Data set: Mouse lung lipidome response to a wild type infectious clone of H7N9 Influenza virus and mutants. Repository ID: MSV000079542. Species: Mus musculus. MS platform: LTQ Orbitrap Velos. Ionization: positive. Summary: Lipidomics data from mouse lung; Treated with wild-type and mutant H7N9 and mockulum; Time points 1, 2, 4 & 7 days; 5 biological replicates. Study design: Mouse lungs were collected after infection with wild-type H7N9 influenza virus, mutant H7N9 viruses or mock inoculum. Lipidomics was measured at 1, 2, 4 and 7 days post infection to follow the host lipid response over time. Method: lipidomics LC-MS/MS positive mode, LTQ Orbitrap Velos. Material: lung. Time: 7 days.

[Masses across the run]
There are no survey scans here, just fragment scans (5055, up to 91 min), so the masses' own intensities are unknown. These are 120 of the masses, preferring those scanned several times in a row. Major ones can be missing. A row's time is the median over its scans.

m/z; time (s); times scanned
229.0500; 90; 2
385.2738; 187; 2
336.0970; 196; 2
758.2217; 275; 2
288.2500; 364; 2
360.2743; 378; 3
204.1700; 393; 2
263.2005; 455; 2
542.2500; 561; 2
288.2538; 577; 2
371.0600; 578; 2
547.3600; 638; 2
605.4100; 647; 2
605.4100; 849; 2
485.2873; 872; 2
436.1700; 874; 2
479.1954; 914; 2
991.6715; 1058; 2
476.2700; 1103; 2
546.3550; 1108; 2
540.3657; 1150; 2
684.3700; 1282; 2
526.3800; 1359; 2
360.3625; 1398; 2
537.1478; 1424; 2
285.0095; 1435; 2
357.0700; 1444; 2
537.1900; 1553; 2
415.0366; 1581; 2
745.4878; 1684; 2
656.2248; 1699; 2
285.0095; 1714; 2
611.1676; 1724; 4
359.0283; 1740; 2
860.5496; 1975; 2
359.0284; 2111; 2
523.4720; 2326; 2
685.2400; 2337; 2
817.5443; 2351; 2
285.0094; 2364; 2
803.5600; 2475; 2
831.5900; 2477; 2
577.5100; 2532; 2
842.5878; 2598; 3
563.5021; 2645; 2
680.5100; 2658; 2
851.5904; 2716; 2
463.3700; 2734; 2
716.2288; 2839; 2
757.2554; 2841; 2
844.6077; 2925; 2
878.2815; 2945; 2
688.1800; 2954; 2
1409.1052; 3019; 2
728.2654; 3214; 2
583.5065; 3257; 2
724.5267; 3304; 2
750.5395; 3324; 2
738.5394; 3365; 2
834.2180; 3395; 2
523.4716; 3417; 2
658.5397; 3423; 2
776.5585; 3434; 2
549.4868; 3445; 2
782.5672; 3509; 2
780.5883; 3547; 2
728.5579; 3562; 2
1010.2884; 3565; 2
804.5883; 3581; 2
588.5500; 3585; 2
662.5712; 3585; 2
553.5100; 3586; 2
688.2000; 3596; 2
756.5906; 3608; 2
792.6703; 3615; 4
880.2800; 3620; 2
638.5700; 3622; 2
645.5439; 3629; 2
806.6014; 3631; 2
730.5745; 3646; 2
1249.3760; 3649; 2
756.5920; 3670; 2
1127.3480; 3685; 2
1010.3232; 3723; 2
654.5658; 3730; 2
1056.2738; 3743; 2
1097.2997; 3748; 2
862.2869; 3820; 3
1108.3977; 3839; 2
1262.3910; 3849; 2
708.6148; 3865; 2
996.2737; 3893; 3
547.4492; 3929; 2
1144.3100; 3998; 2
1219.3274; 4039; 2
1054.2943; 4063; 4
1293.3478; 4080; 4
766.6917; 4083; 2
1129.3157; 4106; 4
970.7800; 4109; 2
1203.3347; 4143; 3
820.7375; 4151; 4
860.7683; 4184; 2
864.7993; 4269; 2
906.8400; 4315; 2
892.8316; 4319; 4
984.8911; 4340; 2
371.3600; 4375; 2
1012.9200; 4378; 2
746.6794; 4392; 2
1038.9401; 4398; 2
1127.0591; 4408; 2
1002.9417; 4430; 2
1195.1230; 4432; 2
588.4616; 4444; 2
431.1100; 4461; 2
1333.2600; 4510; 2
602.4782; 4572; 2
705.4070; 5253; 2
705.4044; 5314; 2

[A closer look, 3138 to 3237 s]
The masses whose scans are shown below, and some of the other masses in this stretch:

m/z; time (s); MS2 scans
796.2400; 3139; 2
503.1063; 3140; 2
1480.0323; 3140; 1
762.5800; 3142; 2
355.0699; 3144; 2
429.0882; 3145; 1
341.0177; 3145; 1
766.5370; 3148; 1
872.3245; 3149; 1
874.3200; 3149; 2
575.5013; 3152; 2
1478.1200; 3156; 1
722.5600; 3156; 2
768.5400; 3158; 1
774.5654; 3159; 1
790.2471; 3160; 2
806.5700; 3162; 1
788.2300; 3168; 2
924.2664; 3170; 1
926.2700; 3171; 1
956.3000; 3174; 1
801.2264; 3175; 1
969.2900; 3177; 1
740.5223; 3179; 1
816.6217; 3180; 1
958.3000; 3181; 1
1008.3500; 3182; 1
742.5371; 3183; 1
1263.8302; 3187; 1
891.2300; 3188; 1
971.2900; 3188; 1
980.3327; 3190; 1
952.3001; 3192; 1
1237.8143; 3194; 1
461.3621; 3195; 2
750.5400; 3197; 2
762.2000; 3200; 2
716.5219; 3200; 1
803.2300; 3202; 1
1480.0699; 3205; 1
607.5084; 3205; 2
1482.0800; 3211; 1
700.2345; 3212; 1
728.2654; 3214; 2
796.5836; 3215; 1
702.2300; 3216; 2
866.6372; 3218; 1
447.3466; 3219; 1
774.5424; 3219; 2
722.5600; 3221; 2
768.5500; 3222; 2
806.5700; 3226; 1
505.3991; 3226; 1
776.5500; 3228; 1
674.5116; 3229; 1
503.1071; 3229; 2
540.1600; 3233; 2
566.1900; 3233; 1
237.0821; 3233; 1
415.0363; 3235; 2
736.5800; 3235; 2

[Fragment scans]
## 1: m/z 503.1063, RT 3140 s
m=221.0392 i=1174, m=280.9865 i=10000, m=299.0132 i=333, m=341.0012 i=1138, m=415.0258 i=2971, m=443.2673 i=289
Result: Reads as siloxane background ion. A better scan would help confirm this. Confidence 0.93.

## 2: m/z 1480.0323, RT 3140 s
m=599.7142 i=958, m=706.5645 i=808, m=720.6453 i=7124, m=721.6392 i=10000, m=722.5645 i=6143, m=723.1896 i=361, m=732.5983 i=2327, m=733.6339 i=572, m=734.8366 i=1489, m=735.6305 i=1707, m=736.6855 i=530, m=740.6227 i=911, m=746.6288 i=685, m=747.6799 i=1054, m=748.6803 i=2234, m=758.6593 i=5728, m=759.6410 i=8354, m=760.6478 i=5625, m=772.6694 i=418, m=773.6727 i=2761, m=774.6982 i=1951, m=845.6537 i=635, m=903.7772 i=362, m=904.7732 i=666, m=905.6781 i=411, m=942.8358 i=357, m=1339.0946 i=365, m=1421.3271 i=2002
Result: Best ion formula, uncertain: C82H149N2O16P2+. This ion alone may not settle the call. Some main peaks are unassigned, so the spectrum may be mixed.

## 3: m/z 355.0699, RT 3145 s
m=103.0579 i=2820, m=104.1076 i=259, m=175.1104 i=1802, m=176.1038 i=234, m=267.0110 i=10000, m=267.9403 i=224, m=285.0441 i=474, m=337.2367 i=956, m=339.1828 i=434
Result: Reads as siloxane background ion. A better scan would help confirm this. Confidence 0.93.

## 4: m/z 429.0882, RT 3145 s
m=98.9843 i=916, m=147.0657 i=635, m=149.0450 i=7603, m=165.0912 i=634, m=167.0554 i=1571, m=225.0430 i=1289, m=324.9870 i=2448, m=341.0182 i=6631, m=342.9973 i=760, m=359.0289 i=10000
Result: Reads as siloxane background ion. Confidence 0.95.

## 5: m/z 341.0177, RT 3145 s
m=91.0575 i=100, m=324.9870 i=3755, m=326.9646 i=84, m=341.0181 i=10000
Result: Ranked ion formulas (unconfirmed): C14H14ClN2O2S2+ 0.36. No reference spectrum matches.

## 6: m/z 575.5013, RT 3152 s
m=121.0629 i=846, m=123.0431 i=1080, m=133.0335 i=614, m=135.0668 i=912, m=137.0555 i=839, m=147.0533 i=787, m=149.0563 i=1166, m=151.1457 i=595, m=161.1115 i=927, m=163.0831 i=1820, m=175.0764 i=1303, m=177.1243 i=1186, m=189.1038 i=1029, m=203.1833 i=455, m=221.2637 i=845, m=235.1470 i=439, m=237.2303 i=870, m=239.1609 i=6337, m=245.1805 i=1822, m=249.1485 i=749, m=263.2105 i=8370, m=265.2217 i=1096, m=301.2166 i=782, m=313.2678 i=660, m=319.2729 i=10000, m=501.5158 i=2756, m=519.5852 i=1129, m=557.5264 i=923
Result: Ion formula C37H67O4+; adduct and structure open. A better scan would help confirm this.

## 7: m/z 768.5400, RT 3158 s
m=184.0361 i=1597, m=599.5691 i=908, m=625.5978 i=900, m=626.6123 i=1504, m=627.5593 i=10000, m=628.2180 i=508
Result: Tentatively the lipid PE 38:5 (C43H76NO8P, [M+H]+). What was isolated is the M+2 isotope of that ion. Confidence 0.60.

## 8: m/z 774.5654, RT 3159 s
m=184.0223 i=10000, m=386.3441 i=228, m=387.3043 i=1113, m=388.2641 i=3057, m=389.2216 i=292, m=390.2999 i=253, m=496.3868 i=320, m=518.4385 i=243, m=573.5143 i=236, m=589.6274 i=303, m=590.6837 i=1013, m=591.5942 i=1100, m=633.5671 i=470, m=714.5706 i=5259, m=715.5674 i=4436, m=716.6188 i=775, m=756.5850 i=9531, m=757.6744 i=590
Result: Best ion formula, uncertain: C42H81NO9P+. A better scan would help confirm this.

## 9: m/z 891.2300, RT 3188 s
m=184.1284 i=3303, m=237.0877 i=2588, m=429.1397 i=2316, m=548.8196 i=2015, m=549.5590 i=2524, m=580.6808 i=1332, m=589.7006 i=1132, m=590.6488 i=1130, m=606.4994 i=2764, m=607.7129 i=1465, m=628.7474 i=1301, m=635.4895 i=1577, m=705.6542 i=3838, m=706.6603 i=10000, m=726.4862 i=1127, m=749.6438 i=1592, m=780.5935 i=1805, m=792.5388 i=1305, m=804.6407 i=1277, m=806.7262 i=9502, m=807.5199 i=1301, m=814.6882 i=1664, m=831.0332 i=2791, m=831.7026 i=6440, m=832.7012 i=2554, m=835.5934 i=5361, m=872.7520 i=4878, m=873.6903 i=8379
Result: Best ion formula, uncertain: C42H44NaO20+. Some main peaks are unassigned, so the spectrum may be mixed.

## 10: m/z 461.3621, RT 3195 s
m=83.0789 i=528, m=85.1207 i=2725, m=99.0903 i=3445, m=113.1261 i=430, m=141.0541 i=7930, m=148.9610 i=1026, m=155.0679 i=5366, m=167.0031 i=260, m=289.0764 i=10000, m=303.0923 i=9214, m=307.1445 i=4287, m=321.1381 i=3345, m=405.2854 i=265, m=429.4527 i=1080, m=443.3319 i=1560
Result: Ion formula C29H49O4+; adduct and structure open. A better scan would help confirm this. Some main peaks are unassigned, so the spectrum may be mixed.

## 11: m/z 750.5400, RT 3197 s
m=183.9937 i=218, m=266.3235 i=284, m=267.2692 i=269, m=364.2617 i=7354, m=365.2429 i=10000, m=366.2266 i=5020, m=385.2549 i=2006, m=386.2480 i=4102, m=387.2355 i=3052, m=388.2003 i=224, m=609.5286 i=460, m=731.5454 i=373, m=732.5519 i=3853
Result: Best ion formula, uncertain: C43H77NO7P+. A better scan would help confirm this.

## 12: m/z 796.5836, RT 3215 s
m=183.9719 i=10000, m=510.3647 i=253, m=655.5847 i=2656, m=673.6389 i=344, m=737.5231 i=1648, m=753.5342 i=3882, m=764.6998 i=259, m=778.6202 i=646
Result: Best ion formula, uncertain: C45H83NO8P+. A better scan would help confirm this. Some main peaks are unassigned, so the spectrum may be mixed.

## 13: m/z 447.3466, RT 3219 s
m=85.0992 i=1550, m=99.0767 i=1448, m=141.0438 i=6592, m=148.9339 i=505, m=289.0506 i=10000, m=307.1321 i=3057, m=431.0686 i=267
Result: Best ion formula, uncertain: C28H47O4+. A better scan would help confirm this. Some main peaks are unassigned, so the spectrum may be mixed.

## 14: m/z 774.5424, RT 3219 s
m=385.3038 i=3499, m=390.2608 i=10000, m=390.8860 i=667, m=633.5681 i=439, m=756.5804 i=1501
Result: Ion formula C45H77NO7P+; adduct and structure open. A better scan would help confirm this.

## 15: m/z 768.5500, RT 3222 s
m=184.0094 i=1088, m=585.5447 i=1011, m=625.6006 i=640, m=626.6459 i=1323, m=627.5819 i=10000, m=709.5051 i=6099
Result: Best ion formula, uncertain: C41H80NNaO8P+. Confidence 0.73. Class: Glycerophospholipids. A better scan would help confirm this.
Fragment ions: m/z 627.5819 C39H80O3P+; m/z 585.5447 C36H73O5+

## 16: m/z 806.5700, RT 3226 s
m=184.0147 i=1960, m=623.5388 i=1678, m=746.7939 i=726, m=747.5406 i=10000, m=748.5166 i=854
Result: Best ion formula, uncertain: C44H82NNaO8P+. This ion alone may not settle the call. Some main peaks are unassigned, so the spectrum may be mixed.

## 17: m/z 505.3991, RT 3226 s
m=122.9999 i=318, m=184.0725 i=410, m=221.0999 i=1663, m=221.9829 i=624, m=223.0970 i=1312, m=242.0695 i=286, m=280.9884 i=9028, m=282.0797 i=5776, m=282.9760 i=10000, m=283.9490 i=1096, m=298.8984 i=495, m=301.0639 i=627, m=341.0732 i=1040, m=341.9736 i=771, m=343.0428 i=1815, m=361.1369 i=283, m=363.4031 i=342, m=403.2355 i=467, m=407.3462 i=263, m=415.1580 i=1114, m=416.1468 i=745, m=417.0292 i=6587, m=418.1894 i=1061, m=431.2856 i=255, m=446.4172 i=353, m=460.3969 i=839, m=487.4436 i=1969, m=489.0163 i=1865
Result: Reads as siloxane background ion. A better scan would help confirm this. Confidence 0.93.

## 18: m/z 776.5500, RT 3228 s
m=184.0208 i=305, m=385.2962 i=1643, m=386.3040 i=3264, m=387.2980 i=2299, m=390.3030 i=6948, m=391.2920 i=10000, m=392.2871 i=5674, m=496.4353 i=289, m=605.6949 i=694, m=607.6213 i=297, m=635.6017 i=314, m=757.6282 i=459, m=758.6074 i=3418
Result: Best ion formula, uncertain: C45H77NO7P+. What was isolated is the M+2 isotope of that ion.

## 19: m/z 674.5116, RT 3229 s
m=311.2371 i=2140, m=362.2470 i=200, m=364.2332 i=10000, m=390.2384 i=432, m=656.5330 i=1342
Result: Best ion formula, uncertain: C37H73NO7P+. A better scan would help confirm this.

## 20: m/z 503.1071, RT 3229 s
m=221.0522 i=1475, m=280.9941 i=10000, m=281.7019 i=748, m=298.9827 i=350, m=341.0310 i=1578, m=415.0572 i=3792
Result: Reads as siloxane background ion. A better scan would help confirm this. Confidence 0.93.

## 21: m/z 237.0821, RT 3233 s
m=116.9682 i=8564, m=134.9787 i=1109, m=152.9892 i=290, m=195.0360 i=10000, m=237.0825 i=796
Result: Reads as inorganic or metal-containing ion. Confidence 0.93.

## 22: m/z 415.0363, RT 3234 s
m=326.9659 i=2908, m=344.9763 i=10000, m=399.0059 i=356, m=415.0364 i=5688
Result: Reads as inorganic or metal-containing ion. Confidence 0.80.

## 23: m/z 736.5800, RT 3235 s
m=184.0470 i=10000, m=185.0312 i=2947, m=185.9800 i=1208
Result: Best ion formula, uncertain: C40H83NO8P+. A better scan would help confirm this.

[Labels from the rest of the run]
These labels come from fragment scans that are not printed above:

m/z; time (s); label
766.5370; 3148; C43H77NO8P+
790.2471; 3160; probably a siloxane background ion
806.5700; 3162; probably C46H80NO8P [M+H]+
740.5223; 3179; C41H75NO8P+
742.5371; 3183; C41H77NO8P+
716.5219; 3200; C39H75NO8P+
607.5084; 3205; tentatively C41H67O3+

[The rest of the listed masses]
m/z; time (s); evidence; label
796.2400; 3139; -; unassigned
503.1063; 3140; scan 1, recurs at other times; probably a siloxane background ion (perhaps background, or a peak's tail)
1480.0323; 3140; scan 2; tentatively C82H149N2O16P2+ (the spectrum may be mixed)
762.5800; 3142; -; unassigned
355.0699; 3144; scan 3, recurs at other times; probably a siloxane background ion (perhaps background, or a peak's tail)
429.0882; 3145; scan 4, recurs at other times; probably a siloxane background ion (perhaps background, or a peak's tail)
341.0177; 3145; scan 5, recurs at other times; unassigned (perhaps background, or a peak's tail)
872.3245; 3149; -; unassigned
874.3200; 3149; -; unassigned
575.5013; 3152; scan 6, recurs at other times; probably C37H67O4+ (perhaps background, or a peak's tail)
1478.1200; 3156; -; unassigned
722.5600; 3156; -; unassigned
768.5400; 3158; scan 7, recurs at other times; perhaps an isotope peak of C43H77NO8P+ (perhaps background, or a peak's tail)
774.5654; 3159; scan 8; tentatively C42H81NO9P+
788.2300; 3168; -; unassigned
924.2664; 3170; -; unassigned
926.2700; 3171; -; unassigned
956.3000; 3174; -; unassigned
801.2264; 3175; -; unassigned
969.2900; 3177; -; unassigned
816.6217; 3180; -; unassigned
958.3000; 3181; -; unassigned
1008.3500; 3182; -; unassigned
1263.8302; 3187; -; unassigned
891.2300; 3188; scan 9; tentatively C42H44NaO20+ (the spectrum may be mixed)
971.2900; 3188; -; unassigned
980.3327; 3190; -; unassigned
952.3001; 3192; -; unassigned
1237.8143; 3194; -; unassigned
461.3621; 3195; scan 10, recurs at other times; probably C29H49O4+ (the spectrum may be mixed) (perhaps background, or a peak's tail)
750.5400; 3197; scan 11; tentatively C43H77NO7P+
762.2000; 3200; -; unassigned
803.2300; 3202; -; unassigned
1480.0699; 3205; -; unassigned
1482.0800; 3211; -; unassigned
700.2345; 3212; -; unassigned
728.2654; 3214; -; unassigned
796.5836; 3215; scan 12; tentatively C45H83NO8P+ (the spectrum may be mixed)
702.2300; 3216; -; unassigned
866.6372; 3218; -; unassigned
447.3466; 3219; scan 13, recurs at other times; tentatively C28H47O4+ (the spectrum may be mixed) (perhaps background, or a peak's tail)
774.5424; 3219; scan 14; probably C45H77NO7P+
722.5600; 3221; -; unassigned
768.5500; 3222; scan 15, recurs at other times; tentatively C41H80NNaO8P+ (perhaps background, or a peak's tail)
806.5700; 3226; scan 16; tentatively C44H82NNaO8P+ (the spectrum may be mixed)
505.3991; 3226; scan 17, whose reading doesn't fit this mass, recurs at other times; unassigned (perhaps background, or a peak's tail)
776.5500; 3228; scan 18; perhaps an isotope peak of C45H77NO7P+
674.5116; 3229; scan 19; tentatively C37H73NO7P+
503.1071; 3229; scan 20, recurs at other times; probably a siloxane background ion (perhaps background, or a peak's tail)
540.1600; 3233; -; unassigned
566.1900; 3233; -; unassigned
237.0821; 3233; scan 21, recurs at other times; probably an inorganic or metal-containing ion (perhaps background, or a peak's tail)
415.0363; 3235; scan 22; probably an inorganic or metal-containing ion
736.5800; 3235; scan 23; tentatively C40H83NO8P+